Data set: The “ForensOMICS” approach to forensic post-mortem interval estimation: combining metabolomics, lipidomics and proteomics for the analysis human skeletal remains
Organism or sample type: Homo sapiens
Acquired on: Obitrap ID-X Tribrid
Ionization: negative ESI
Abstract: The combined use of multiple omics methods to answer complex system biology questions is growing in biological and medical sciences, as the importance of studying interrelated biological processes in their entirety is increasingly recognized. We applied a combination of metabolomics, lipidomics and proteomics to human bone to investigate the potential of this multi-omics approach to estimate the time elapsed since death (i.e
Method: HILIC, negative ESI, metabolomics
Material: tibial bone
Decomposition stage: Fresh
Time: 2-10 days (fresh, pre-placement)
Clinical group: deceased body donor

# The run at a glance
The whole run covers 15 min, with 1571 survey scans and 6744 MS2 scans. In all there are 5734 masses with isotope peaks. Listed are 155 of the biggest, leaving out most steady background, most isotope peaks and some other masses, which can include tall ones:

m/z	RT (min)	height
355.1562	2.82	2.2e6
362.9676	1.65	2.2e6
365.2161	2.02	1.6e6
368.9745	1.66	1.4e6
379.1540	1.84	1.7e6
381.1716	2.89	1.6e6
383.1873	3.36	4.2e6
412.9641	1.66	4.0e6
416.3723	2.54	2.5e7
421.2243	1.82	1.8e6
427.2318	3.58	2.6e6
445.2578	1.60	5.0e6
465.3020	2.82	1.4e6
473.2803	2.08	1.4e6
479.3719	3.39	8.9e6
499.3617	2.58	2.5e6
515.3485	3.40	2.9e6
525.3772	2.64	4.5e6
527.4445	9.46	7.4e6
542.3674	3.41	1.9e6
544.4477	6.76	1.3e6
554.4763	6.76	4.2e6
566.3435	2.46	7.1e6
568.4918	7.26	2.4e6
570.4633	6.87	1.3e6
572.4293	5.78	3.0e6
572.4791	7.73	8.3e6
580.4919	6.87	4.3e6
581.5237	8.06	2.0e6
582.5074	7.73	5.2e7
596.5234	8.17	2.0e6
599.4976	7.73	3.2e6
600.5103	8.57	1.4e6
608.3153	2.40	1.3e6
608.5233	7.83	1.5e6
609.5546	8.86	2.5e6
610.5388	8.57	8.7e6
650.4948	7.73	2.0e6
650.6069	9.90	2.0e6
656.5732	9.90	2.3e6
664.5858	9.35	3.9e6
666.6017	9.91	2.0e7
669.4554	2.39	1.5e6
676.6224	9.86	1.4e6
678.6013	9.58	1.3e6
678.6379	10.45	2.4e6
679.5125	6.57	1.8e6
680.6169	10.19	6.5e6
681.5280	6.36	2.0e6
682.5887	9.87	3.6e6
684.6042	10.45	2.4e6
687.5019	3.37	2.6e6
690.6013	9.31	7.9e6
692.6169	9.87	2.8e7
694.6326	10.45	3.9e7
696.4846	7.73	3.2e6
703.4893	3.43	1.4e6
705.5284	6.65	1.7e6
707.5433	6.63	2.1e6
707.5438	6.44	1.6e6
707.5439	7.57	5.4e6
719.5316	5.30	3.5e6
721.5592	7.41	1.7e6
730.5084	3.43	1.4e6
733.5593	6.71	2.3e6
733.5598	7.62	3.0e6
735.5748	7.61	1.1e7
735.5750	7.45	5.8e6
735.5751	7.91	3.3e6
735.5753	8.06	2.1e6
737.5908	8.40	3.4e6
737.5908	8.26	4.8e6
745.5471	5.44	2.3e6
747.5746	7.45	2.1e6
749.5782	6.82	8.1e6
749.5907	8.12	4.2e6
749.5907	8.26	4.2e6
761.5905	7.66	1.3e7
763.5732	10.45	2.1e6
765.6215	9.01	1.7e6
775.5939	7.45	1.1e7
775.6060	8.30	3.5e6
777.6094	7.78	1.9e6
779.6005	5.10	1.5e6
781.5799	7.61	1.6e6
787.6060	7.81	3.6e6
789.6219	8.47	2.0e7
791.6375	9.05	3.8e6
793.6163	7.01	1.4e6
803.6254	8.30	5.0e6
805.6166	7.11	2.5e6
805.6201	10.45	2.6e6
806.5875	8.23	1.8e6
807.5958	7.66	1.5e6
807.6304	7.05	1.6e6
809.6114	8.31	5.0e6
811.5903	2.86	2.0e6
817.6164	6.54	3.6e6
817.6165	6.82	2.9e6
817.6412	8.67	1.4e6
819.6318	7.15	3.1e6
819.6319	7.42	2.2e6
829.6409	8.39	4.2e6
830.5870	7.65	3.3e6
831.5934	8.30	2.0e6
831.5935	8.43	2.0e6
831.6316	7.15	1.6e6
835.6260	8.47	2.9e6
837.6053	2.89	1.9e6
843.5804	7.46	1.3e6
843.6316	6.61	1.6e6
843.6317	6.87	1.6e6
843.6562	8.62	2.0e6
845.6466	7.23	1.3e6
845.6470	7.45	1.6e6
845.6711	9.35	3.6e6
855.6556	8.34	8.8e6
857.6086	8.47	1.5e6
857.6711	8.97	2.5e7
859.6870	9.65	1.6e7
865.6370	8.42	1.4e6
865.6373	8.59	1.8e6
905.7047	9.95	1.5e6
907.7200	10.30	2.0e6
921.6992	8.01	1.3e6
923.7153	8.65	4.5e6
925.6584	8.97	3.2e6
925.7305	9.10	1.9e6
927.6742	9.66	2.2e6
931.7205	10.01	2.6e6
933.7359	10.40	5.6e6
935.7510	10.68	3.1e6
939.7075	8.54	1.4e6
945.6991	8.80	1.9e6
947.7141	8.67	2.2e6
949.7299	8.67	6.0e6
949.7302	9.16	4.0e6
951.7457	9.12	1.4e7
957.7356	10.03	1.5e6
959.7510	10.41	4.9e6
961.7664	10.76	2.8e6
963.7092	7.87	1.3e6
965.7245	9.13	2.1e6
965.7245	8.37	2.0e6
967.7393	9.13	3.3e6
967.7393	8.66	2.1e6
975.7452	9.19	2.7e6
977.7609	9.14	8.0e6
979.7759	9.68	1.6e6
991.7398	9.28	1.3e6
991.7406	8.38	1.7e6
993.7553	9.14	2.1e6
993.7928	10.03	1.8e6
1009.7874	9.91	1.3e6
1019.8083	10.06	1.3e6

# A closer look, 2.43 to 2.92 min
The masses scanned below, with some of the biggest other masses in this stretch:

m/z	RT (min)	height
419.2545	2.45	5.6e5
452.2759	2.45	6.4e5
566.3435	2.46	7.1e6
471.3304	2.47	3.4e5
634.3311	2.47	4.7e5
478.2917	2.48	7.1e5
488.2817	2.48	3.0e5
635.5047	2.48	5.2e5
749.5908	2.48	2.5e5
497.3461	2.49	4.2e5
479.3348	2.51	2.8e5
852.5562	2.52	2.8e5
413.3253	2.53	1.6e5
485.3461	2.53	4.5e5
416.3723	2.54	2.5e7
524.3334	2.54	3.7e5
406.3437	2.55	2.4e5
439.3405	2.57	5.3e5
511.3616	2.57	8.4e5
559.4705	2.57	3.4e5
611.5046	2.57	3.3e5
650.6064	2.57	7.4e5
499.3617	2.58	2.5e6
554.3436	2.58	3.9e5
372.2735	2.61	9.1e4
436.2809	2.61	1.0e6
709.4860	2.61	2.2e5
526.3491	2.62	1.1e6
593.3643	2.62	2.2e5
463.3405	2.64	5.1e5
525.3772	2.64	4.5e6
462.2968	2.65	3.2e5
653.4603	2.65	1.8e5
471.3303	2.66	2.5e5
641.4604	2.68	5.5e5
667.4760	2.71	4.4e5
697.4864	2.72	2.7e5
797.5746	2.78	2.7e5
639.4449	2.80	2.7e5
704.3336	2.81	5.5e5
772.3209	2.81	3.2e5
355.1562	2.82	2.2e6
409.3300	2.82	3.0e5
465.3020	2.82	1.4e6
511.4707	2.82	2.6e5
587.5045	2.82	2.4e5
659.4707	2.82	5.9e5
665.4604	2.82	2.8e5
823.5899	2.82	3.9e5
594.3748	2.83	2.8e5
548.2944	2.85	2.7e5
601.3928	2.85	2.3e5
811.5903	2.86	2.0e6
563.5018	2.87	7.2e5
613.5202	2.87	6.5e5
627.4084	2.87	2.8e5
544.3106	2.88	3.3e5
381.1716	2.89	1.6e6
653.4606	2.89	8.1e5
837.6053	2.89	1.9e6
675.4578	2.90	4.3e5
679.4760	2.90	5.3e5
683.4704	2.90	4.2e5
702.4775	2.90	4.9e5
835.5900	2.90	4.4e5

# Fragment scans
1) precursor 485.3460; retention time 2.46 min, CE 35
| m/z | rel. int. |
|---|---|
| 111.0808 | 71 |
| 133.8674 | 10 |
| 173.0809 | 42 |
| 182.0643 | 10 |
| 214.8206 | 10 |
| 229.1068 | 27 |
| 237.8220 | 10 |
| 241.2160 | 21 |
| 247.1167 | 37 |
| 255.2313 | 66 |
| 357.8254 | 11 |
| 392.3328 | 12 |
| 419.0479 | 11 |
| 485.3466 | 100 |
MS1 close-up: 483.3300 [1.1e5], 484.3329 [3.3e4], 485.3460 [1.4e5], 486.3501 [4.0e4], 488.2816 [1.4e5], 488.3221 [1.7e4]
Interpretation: Composition C27H49O7-; not identified further. Likely class: Glycerolipids.
Peaks: 485.3466: C27H49O7- precursor; 255.2313: C16H31O2-; 247.1167: C11H19O6-; 241.2160: C15H29O2-; 229.1068: C11H17O5-; 173.0809: C8H13O4-; 111.0808: C7H11O-

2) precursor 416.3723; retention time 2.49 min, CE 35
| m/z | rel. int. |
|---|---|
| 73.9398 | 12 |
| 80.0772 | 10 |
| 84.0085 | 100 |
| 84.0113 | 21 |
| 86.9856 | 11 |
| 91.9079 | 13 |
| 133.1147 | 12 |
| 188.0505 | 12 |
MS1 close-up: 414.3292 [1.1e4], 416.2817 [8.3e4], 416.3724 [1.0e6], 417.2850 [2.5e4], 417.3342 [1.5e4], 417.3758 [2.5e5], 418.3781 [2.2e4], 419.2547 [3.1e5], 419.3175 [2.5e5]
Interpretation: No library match. Tentative formulas, best first: C24H50NO4- 0.40.

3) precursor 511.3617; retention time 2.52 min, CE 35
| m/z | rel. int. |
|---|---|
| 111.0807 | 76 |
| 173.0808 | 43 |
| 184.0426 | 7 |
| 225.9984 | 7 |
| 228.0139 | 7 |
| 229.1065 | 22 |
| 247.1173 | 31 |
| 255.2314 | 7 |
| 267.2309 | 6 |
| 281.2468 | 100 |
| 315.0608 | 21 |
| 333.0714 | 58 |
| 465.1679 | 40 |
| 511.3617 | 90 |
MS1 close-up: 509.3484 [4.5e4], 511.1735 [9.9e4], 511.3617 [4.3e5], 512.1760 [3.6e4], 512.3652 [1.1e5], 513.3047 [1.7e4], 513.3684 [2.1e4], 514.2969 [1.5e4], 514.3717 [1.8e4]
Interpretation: Best ion formula, uncertain: C29H51O7-.
Peaks: 511.3617: C29H51O7- precursor; 281.2468: C18H33O2-; 267.2309: C17H31O2-; 255.2314: C16H31O2-; 247.1173: C11H19O6-; 229.1065: C11H17O5-; 173.0808: C8H13O4-; 111.0807: C7H11O-

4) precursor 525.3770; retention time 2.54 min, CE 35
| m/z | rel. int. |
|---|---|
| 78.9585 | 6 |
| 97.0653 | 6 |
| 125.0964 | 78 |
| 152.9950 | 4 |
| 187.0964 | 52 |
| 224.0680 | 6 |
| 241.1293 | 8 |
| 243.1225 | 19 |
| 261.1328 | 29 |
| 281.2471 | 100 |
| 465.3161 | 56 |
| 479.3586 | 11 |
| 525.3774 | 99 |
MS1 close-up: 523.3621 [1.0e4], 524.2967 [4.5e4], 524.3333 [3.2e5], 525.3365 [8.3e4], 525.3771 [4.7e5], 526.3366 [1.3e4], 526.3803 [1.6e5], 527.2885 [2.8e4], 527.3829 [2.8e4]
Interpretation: Composition C30H53O7-; not identified further. Likely class: Glycerolipids.
Peaks: 525.3774: C30H53O7- precursor; 465.3161: C27H45O6-; 281.2471: C18H33O2-; 261.1328: C12H21O6-; 243.1225: C12H19O5-; 241.1293: C9H21O7-; 187.0964: C9H15O4-; 125.0964: C8H13O-; 97.0653: C6H9O-

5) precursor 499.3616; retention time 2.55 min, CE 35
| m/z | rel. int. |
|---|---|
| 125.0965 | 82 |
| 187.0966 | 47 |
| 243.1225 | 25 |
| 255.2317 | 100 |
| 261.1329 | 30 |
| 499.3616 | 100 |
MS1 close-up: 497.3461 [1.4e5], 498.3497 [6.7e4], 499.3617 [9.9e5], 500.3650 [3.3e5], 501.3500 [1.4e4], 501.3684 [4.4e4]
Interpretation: Composition C28H51O7-; not identified further. Likely class: Glycerolipids.
Peaks: 499.3616: C28H51O7- precursor; 261.1329: C12H21O6-; 255.2317: C16H31O2-; 243.1225: C12H19O5-; 187.0966: C9H15O4-; 125.0965: C8H13O-

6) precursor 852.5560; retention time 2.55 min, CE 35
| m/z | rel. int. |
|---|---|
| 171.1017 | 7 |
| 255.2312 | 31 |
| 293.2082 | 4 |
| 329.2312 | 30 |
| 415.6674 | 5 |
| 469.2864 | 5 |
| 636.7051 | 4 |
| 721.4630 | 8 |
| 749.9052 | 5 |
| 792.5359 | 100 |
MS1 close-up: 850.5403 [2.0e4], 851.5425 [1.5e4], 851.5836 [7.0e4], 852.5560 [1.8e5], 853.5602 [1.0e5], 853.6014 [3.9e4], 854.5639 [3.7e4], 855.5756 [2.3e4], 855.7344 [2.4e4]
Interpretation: A weak lead: PC 34:1;O3, C42H82NO11P, [M+HCOO]-.
Peaks: 792.5359: C41H79NO11P-; 721.4630: C37H70O11P-; 329.2312: C18H33O5-; 293.2082: C18H29O3-; 255.2312: C16H31O2-; 171.1017: C9H15O3-

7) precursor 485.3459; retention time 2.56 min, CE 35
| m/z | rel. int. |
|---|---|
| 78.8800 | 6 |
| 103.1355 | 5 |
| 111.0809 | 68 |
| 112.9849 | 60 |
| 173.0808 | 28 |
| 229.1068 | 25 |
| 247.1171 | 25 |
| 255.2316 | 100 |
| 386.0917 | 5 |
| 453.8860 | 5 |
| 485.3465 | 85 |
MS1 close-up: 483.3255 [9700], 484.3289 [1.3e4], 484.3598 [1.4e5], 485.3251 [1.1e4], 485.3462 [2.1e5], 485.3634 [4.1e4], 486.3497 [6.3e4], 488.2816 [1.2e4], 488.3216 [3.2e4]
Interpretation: Composition C27H49O7-; not identified further. Likely class: Glycerolipids.
Peaks: 485.3465: C27H49O7- precursor; 255.2316: C16H31O2-; 247.1171: C11H19O6-; 229.1068: C11H17O5-; 173.0808: C8H13O4-; 111.0809: C7H11O-

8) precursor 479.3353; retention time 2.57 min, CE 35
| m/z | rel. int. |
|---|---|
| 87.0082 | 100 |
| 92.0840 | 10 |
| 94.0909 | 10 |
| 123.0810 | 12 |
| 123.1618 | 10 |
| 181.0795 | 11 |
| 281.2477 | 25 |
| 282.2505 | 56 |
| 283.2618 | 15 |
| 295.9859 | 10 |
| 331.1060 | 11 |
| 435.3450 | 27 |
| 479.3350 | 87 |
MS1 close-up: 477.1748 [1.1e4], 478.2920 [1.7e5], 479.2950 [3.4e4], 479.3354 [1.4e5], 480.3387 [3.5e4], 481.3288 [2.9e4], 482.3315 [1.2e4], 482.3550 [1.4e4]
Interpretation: Best ion formula, uncertain: C28H47O6-. This scan alone may not settle the call.
Peaks: 479.3350: C28H47O6- precursor; 435.3450: C27H47O4-; 283.2618: C18H35O2-; 281.2477: C18H33O2-; 123.0810: C8H11O-; 87.0082: C3H3O3-

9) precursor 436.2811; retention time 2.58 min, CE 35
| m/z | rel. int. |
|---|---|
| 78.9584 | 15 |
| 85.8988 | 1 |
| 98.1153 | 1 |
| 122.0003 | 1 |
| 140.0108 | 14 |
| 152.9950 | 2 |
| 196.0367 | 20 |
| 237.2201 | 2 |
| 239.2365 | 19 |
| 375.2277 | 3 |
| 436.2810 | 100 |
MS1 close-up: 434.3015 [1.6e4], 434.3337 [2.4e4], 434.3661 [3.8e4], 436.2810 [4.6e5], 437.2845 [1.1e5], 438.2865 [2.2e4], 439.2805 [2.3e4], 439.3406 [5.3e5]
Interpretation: Composition C21H43NO6P-; not identified further. Likely class: Glycerophospholipids.
Peaks: 436.2810: C21H43NO6P- precursor; 375.2277: C19H36O5P-; 239.2365: C16H31O-; 237.2201: C16H29O-; 196.0367: C5H11NO5P-; 152.9950: C3H6O5P-; 140.0108: C2H7NO4P-; 122.0003: C2H5NO3P-; 78.9584: O3P-

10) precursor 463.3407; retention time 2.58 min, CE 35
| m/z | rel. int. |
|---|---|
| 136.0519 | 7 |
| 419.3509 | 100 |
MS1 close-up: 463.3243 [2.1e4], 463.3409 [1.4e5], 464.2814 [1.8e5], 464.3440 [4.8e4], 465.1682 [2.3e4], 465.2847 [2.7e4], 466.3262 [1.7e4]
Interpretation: Composition C28H47O5-; not identified further. Likely class: Prenol lipids.
Peaks: 419.3509: C27H47O3-

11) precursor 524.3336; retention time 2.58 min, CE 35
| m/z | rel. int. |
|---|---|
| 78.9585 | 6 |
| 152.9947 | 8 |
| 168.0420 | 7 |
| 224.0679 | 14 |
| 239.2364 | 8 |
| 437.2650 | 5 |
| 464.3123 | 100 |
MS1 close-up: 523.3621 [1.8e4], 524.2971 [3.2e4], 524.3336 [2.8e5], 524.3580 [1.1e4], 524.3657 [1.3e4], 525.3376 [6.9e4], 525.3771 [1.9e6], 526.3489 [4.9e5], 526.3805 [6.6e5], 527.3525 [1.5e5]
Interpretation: Likely formula C24H50NO6P ([M+HCOO]-, ion C25H51NO8P-). Likely class: Glycerophospholipids.
Peaks: 464.3123: C23H47NO6P-; 437.2650: C21H42O7P-; 239.2364: C16H31O-; 224.0679: C7H15NO5P-; 168.0420: C4H11NO4P-; 152.9947: C3H6O5P-; 78.9585: O3P-

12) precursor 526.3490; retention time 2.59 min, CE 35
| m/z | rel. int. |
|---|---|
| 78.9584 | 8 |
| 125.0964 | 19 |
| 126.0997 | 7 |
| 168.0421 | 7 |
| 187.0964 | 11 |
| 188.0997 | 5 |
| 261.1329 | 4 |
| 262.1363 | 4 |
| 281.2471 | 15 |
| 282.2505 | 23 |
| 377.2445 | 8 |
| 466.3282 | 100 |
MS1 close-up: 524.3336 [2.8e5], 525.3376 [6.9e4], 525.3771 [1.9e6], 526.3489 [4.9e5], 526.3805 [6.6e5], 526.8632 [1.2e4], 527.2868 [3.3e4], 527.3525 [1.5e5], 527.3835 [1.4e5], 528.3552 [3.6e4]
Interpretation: Likely formula C24H52NO6P ([M+HCOO]-, ion C25H53NO8P-). Likely class: Glycerophospholipids.
Peaks: 466.3282: C23H49NO6P-; 377.2445: C19H38O5P-; 281.2471: C18H33O2-; 187.0964: C9H15O4-; 168.0421: C4H11NO4P-; 125.0964: C8H13O-; 78.9584: O3P-

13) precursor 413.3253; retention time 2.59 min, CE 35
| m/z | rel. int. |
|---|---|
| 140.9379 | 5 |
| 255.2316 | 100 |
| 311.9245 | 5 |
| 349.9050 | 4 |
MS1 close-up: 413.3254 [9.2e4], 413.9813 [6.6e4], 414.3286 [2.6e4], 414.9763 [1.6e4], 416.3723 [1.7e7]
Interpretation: Likely formula C24H46O5 ([M-H]-, ion C24H45O5-).
Peaks: 255.2316: C16H31O2-

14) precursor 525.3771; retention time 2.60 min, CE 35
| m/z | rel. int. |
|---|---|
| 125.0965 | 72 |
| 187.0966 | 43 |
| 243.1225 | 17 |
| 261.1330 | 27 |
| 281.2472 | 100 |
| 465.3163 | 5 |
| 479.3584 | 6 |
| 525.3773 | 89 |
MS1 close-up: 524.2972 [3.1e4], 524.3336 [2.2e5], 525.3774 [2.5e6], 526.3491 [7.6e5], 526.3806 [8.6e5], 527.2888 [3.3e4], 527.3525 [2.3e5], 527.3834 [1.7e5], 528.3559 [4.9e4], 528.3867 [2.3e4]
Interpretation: Composition C30H53O7-; not identified further. Likely class: Glycerolipids.
Peaks: 525.3773: C30H53O7- precursor; 465.3163: C27H45O6-; 281.2472: C18H33O2-; 261.1330: C12H21O6-; 243.1225: C12H19O5-; 187.0966: C9H15O4-; 125.0965: C8H13O-

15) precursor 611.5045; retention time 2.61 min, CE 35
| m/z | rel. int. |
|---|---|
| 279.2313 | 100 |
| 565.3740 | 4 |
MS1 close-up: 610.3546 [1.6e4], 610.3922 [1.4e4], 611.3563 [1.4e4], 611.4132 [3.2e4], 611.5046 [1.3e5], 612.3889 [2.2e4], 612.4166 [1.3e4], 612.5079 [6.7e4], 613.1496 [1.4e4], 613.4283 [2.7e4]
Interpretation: Composition C40H67O4-; not identified further.
Peaks: 279.2313: C18H31O2-

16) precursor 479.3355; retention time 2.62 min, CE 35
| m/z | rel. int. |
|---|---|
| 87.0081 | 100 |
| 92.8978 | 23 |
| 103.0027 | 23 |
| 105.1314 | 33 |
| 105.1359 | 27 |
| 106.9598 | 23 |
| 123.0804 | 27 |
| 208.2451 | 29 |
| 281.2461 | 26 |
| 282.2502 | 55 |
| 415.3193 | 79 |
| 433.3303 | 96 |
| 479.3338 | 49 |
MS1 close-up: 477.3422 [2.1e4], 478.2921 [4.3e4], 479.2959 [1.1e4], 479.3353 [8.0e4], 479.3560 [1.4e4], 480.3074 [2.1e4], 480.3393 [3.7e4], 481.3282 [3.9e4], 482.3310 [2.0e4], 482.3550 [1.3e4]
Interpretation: Composition C28H47O6-; not identified further.
Peaks: 479.3338: C28H47O6- precursor; 433.3303: C27H45O4-; 415.3193: C27H43O3-; 281.2461: C18H33O2-; 123.0804: C8H11O-; 103.0027: C3H3O4-; 87.0081: C3H3O3-

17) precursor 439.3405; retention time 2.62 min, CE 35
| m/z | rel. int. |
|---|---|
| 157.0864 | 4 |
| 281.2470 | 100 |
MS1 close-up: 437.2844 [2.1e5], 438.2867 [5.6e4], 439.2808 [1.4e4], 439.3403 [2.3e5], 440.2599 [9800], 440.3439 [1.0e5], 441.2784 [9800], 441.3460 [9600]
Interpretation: Likely formula C26H48O5 ([M-H]-, ion C26H47O5-).
Peaks: 281.2470: C18H33O2-; 157.0864: C8H13O3-

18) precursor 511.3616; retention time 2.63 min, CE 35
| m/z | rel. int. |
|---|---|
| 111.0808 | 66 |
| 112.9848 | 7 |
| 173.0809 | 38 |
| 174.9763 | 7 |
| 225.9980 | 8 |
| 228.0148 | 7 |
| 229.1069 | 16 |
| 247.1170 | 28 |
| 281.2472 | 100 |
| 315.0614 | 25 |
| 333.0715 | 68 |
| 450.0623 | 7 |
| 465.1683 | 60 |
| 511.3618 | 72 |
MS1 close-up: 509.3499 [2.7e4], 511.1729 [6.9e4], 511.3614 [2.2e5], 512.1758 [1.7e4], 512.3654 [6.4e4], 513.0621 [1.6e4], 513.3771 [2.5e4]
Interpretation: Best ion formula, uncertain: C29H51O7-.
Peaks: 511.3618: C29H51O7- precursor; 281.2472: C18H33O2-; 247.1170: C11H19O6-; 229.1069: C11H17O5-; 173.0809: C8H13O4-; 111.0808: C7H11O-

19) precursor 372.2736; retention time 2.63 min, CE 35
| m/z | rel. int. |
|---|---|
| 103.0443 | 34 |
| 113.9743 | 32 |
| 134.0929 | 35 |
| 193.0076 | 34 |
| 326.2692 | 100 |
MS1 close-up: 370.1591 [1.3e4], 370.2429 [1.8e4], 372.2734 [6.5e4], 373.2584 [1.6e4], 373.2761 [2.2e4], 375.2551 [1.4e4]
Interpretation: Composition C20H38NO5-; not identified further. This scan alone may not settle the call.
Peaks: 326.2692: C19H36NO3-

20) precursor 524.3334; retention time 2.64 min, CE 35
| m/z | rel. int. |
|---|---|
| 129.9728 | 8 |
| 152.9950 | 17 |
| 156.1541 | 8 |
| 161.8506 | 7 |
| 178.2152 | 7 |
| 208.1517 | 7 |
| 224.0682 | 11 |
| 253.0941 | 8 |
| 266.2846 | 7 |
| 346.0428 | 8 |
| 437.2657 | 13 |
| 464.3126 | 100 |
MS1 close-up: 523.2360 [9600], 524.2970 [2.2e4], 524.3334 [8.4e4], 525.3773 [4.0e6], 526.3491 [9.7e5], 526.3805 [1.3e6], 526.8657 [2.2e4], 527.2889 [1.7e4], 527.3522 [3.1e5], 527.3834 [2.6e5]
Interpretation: Likely formula C24H50NO6P ([M+HCOO]-, ion C25H51NO8P-). Likely class: Glycerophospholipids.
Peaks: 464.3126: C23H47NO6P-; 437.2657: C21H42O7P-; 266.2846: C18H36N-; 224.0682: C7H15NO5P-; 152.9950: C3H6O5P-

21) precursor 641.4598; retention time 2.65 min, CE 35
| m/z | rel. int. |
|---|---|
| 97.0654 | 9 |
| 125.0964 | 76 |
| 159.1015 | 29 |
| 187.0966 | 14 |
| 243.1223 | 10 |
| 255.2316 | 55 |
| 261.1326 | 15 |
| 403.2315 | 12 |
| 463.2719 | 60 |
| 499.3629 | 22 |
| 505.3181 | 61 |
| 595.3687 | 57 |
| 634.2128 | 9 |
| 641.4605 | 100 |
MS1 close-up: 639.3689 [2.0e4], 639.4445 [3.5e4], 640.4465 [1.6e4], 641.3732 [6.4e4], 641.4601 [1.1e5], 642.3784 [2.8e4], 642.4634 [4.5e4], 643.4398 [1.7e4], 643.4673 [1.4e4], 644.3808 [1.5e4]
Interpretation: Best ion formula, uncertain: C36H65O9-.
Peaks: 641.4605: C36H65O9- precursor; 499.3629: C28H51O7-; 403.2315: C20H35O8-; 261.1326: C12H21O6-; 255.2316: C16H31O2-; 243.1223: C12H19O5-; 187.0966: C9H15O4-; 159.1015: C8H15O3-; 125.0964: C8H13O-; 97.0654: C6H9O-

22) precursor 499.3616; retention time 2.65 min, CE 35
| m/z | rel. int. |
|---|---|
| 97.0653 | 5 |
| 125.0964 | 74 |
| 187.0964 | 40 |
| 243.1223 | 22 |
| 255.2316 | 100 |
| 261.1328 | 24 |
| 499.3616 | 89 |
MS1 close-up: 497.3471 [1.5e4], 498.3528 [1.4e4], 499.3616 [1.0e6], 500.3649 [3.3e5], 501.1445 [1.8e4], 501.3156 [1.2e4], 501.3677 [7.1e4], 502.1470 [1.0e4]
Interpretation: Composition C28H51O7-; not identified further. Likely class: Glycerolipids.
Peaks: 499.3616: C28H51O7- precursor; 261.1328: C12H21O6-; 255.2316: C16H31O2-; 243.1223: C12H19O5-; 187.0964: C9H15O4-; 125.0964: C8H13O-; 97.0653: C6H9O-

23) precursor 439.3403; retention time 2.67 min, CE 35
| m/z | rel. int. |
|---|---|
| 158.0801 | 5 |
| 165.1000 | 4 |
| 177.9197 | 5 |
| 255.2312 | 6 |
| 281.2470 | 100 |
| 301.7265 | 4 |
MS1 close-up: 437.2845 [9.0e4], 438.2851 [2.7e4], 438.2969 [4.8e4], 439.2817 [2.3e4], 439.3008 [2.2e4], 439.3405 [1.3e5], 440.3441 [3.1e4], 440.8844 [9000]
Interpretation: Composition C26H47O5-; not identified further. Another ion of the same compound would help confirm this.
Peaks: 281.2470: C18H33O2-; 255.2312: C16H31O2-

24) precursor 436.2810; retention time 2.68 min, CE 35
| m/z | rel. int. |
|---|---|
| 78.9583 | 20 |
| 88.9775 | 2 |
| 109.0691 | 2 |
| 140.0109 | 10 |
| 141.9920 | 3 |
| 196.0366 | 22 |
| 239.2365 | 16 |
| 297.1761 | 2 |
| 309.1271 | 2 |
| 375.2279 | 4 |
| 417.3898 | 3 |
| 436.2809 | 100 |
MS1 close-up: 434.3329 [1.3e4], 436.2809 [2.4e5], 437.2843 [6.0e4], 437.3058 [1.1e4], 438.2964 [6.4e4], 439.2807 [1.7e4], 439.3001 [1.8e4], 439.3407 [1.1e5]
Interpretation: Composition C21H43NO6P-; not identified further. Likely class: Glycerophospholipids.
Peaks: 436.2809: C21H43NO6P- precursor; 375.2279: C19H36O5P-; 239.2365: C16H31O-; 196.0366: C5H11NO5P-; 141.9920: CH5NO5P-; 140.0109: C2H7NO4P-; 78.9583: O3P-

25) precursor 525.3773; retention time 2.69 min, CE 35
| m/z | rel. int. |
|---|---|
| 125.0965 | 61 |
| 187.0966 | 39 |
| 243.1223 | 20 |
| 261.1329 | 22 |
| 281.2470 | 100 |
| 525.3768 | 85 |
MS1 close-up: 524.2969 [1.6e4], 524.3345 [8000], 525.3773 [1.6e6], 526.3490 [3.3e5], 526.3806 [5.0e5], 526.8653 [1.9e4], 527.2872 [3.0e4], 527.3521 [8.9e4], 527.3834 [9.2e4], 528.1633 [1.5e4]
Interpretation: Composition C30H53O7-; not identified further. Likely class: Glycerolipids.
Peaks: 525.3768: C30H53O7- precursor; 281.2470: C18H33O2-; 261.1329: C12H21O6-; 243.1223: C12H19O5-; 187.0966: C9H15O4-; 125.0965: C8H13O-

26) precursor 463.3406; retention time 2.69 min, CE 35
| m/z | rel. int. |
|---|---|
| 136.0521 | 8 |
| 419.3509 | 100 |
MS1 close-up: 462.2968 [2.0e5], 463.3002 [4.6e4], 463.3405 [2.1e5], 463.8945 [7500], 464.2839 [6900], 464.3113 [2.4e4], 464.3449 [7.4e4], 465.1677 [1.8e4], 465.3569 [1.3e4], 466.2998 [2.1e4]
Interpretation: Composition C28H47O5-; not identified further. Likely class: Prenol lipids.
Peaks: 419.3509: C27H47O3-

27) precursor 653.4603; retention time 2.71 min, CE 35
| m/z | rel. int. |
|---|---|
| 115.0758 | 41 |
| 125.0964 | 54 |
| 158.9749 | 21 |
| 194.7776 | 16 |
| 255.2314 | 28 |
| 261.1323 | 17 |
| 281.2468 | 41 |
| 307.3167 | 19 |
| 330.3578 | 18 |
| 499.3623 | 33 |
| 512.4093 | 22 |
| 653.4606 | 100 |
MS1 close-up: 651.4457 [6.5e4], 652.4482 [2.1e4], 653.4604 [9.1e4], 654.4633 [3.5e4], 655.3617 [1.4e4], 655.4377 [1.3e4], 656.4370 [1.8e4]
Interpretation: Composition C37H65O9-; not identified further.
Peaks: 653.4606: C37H65O9- precursor; 499.3623: C28H51O7-; 281.2468: C18H33O2-; 261.1323: C12H21O6-; 255.2314: C16H31O2-; 125.0964: C8H13O-; 115.0758: C6H11O2-

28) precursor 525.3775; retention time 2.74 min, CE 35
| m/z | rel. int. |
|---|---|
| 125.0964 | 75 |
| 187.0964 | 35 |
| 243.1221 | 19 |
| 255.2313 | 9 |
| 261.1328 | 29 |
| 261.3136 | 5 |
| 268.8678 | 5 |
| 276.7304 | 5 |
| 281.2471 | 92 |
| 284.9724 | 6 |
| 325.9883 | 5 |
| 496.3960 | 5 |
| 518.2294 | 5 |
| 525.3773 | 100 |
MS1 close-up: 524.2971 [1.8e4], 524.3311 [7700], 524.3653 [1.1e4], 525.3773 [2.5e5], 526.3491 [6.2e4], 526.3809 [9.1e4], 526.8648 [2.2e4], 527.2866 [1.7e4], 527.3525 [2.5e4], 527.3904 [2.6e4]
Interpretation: Composition C30H53O7-; not identified further. Likely class: Glycerolipids.
Peaks: 525.3773: C30H53O7- precursor; 281.2471: C18H33O2-; 261.1328: C12H21O6-; 255.2313: C16H31O2-; 243.1221: C12H19O5-; 187.0964: C9H15O4-; 125.0964: C8H13O-

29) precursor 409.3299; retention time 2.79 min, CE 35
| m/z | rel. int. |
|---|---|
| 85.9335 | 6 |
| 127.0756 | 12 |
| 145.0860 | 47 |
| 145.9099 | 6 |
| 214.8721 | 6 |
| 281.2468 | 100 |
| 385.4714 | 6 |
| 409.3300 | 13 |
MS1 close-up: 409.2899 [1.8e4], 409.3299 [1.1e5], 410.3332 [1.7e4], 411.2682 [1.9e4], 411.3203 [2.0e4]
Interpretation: Likely formula C25H46O4 ([M-H]-, ion C25H45O4-).
Peaks: 409.3300: C25H45O4- precursor; 281.2468: C18H33O2-; 145.0860: C7H13O3-; 127.0756: C7H11O2-

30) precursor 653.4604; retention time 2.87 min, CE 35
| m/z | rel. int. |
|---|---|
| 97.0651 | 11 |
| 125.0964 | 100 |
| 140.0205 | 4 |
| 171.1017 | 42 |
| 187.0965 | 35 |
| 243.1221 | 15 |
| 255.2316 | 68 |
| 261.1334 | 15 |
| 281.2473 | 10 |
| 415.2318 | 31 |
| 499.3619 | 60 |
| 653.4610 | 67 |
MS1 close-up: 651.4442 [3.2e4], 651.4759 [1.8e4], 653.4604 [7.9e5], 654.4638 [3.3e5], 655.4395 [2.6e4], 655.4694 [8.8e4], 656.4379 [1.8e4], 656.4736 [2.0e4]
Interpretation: Composition C37H65O9-; not identified further. Likely class: Glycerolipids.
Peaks: 653.4610: C37H65O9- precursor; 499.3619: C28H51O7-; 415.2318: C21H35O8-; 281.2473: C18H33O2-; 261.1334: C12H21O6-; 255.2316: C16H31O2-; 243.1221: C12H19O5-; 187.0965: C9H15O4-; 171.1017: C9H15O3-; 125.0964: C8H13O-; 97.0651: C6H9O-

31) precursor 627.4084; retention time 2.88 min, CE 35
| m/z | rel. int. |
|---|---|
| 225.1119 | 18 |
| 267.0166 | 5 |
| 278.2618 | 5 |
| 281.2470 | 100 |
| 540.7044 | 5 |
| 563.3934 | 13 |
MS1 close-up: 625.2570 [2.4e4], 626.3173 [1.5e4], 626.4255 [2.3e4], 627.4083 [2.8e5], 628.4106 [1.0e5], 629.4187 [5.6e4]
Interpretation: Likely formula C33H58O8 ([M+HCOO]-, ion C34H59O10-).
Peaks: 563.3934: C33H55O7-; 281.2470: C18H33O2-; 225.1119: C12H17O4-

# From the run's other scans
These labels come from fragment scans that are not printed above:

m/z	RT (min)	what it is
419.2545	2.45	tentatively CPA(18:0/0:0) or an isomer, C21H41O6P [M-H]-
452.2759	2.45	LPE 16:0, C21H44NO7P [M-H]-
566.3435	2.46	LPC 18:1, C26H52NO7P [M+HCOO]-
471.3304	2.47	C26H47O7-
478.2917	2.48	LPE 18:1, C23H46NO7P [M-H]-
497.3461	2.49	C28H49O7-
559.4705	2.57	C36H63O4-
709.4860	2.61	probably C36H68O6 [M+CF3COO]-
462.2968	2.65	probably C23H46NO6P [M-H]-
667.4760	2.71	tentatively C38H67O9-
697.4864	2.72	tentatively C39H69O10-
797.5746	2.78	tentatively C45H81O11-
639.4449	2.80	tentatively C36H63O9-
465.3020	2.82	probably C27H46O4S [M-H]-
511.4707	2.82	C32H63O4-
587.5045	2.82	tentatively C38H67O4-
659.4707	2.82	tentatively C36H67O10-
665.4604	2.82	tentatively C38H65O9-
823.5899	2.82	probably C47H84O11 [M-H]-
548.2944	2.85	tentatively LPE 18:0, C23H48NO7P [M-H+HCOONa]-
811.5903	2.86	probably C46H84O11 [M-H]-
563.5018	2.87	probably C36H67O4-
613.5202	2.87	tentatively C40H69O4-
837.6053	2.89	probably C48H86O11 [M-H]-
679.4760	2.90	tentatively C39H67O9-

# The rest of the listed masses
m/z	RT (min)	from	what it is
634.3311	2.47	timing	probably [M+HCOO+HCOONa]- of the molecule that gives 566.3435 (LPC 18:1)
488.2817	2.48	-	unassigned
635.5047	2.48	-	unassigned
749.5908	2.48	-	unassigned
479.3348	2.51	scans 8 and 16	tentatively C28H47O6-
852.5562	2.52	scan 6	tentatively PC 34:1;O3, C42H82NO11P [M+HCOO]-
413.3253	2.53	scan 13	probably C24H46O5 [M-H]-
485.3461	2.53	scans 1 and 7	C27H49O7-
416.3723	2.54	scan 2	unassigned
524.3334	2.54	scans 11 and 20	probably C24H50NO6P [M+HCOO]-
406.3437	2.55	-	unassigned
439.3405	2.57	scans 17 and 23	probably C26H48O5 [M-H]-
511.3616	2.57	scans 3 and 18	tentatively C29H51O7-
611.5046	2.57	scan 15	C40H67O4-
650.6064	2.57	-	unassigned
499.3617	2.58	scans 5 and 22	C28H51O7-
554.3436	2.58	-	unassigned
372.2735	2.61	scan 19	probably C20H38NO5-
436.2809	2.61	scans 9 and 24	C21H43NO6P-
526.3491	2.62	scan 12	probably C24H52NO6P [M+HCOO]-
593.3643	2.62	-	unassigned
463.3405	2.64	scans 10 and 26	C28H47O5-
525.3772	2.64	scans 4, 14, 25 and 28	C30H53O7-
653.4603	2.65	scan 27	C37H65O9-
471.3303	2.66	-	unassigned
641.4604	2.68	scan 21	tentatively C36H65O9-
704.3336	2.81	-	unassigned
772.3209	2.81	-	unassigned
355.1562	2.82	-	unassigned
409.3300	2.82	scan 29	probably C25H46O4 [M-H]-
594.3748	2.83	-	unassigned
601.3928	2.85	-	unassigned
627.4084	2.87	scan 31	probably C33H58O8 [M+HCOO]-
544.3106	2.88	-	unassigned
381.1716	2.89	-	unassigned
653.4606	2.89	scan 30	C37H65O9-
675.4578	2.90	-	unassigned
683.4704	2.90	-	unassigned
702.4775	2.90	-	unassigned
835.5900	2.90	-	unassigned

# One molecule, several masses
- At 2.46 min, 2 masses probably come from one molecule, LPC 18:1 (C26H52NO7P): 566.3435 [M+HCOO]- and 634.3311 [M+HCOO+HCOONa]-.